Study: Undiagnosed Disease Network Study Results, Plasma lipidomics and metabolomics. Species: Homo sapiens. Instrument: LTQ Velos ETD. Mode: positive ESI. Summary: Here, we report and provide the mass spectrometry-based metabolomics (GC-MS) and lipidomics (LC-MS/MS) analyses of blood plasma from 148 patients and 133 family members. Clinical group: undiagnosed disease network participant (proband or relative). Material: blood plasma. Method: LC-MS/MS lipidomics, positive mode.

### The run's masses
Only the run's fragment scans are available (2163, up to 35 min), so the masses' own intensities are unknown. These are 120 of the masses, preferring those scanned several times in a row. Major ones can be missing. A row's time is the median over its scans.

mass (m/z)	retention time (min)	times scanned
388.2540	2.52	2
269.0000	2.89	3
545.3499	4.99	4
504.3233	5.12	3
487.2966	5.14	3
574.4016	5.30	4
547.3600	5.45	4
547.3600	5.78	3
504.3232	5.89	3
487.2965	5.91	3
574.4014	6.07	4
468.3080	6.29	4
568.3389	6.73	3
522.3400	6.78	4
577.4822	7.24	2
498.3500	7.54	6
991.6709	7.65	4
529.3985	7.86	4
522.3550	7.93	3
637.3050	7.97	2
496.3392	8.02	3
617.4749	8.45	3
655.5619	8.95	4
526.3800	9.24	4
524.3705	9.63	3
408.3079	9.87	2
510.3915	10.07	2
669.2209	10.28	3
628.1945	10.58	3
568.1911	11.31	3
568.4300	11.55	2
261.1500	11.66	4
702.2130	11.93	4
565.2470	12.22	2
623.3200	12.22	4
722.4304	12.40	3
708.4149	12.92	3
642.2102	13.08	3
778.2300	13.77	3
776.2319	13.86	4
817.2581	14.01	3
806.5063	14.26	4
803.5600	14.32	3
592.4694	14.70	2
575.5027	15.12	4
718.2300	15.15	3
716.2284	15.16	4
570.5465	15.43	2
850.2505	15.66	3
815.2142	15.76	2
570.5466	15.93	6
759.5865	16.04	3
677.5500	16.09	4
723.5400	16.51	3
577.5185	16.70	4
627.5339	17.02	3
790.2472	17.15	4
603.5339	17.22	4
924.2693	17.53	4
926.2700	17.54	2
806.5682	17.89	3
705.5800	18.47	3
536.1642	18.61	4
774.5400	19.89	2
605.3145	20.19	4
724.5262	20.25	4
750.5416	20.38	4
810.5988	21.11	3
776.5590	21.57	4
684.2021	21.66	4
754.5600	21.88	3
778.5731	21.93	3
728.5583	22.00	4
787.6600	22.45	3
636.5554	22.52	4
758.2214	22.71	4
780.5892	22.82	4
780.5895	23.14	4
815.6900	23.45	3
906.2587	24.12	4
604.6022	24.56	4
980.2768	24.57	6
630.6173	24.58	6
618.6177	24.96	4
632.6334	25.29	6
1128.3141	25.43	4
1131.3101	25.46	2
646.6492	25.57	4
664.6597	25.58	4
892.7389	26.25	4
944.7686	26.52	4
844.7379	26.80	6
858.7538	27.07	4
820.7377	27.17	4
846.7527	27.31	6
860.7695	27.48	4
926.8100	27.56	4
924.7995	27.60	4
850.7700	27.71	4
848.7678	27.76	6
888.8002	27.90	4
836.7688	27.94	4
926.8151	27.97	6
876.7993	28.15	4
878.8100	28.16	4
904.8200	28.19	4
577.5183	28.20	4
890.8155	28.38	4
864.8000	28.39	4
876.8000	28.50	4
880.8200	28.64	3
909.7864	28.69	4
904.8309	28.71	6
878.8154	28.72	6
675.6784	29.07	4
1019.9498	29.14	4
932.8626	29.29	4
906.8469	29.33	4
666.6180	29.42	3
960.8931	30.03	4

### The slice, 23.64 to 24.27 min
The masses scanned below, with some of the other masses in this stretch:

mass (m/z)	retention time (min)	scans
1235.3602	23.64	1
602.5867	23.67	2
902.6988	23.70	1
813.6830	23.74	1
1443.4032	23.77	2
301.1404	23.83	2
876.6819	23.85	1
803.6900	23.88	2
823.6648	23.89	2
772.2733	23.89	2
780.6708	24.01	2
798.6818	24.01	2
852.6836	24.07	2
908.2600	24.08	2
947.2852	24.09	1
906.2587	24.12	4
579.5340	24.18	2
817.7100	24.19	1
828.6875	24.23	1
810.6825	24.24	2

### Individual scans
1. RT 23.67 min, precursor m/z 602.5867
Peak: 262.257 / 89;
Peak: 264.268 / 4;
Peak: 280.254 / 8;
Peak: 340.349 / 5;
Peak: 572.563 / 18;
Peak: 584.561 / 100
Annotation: Composition C40H76NO2+; not identified further. A better scan would help confirm this. Much of the strong signal is not assigned to this ion.

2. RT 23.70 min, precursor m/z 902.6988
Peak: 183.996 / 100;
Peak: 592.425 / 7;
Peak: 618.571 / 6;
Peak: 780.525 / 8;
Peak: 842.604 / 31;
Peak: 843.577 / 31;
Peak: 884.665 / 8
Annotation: Tentative composition C54H97NO7P+. A better scan would help confirm this.

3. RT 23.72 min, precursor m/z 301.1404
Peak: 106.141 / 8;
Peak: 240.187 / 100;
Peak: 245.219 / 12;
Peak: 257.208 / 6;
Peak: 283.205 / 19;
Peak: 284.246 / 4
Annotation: Composition C16H22NaO4+; not identified further. Another ion of the same compound would help confirm this. Much of the strong signal is not assigned to this ion.

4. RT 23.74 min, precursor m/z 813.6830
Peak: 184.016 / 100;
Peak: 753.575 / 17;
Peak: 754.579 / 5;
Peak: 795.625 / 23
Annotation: Tentative composition C47H94N2O6P+. A better scan would help confirm this.
Fragment ions:
- 184.016 = C7H7NO3P+

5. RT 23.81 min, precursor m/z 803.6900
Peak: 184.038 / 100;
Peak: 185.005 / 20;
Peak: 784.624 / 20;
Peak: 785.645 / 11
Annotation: Tentative composition C46H94N2O6P+. The selected precursor is its M+2 isotope peak.

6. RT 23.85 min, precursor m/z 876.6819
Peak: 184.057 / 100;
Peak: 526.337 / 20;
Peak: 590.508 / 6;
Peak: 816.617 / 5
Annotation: Tentative composition C52H95NO7P+. A better scan would help confirm this.

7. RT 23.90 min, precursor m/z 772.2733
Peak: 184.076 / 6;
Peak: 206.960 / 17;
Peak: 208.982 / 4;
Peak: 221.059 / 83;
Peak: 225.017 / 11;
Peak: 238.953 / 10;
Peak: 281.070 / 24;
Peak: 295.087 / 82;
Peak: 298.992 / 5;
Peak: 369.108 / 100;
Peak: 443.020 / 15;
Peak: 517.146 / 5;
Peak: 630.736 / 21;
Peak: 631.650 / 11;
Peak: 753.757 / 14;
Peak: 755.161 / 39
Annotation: Likely siloxane background ion. A better scan would help confirm this.

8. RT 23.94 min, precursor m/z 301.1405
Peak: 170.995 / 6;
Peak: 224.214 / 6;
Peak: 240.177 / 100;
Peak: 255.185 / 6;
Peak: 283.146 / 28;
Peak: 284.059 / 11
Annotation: Composition C16H22NaO4+; not identified further. Another ion of the same compound would help confirm this. Much of the strong signal is not assigned to this ion.

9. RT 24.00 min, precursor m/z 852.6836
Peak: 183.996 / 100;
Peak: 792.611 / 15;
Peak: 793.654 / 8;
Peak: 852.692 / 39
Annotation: Tentative composition C50H95NO7P+. A better scan would help confirm this.

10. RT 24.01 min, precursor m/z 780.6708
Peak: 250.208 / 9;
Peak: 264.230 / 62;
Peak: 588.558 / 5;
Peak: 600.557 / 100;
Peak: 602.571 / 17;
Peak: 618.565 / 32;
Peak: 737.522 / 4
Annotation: Ion C47H90NO7+, likely [M+H-H2O]+ of C47H91NO8; structure open. Class: Sphingolipids. A better scan would help confirm this.
Fragment ions:
- 588.558 = C35H74NO5+
- 600.557 = C36H74NO5+
- 602.571 = C36H76NO5+
- 618.565 = C36H76NO6+

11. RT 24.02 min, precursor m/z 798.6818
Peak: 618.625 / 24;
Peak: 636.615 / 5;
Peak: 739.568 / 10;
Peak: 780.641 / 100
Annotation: Composition C47H92NO8+; not identified further. A better scan would help confirm this.

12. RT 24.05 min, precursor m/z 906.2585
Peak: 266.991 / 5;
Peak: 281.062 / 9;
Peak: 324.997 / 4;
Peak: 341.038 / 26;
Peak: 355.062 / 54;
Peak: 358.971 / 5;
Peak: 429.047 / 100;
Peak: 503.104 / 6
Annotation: Likely siloxane background ion. A better scan would help confirm this.

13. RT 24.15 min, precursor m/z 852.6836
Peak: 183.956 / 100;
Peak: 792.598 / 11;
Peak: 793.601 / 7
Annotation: Tentative composition C50H95NO7P+. Class: Glycerophospholipids. A better scan would help confirm this.

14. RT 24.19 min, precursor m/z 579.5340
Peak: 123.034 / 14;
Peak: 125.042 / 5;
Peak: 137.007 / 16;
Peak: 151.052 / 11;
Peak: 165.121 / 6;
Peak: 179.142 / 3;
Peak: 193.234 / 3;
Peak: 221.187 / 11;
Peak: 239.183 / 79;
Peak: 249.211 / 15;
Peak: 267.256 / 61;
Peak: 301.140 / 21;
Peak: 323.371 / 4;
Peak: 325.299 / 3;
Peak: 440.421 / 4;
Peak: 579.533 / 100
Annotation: Composition C37H71O4+; not identified further. A better scan would help confirm this. Much of the strong signal is not assigned to this ion.

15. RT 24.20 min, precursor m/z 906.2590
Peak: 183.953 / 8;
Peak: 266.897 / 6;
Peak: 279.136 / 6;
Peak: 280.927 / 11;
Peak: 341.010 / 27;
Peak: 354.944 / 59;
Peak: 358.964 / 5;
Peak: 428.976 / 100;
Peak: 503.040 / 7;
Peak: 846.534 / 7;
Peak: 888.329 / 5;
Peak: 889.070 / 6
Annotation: Likely siloxane background ion. A better scan would help confirm this.

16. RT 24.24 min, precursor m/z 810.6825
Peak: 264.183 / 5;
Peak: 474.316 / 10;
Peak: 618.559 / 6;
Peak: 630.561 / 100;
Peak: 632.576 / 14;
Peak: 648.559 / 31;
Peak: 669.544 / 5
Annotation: Ion C48H92NO8+, likely [M+H]+ of C48H91NO8; structure open. Class: Sphingolipids. A better scan would help confirm this.
Fragment ions:
- 630.561 = C41H74O4+•
- 632.576 = C41H76O4+•
- 648.559 = C40H74NO5+

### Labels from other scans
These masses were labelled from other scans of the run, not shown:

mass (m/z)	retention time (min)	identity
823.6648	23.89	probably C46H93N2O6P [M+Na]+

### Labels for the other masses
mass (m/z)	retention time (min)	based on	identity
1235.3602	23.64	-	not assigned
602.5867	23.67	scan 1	probably C40H76NO2+ (the spectrum may be mixed)
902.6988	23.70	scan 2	tentatively C54H97NO7P+
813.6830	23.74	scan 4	tentatively C47H94N2O6P+
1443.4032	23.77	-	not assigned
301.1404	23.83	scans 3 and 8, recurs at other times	probably C16H22NaO4+ (the spectrum may be mixed) (perhaps background, or a peak's tail)
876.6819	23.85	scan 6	tentatively C52H95NO7P+
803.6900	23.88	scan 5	perhaps an isotope peak of C46H94N2O6P+
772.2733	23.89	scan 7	probably a siloxane background ion
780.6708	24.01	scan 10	probably C47H91NO8 [M+H-H2O]+
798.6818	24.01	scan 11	probably C47H92NO8+
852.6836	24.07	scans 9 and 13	tentatively C50H95NO7P+
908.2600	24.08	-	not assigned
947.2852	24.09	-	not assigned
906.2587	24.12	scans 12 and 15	probably a siloxane background ion
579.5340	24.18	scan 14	probably C37H71O4+ (the spectrum may be mixed)
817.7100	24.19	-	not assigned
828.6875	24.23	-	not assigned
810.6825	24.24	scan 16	probably C48H91NO8 [M+H]+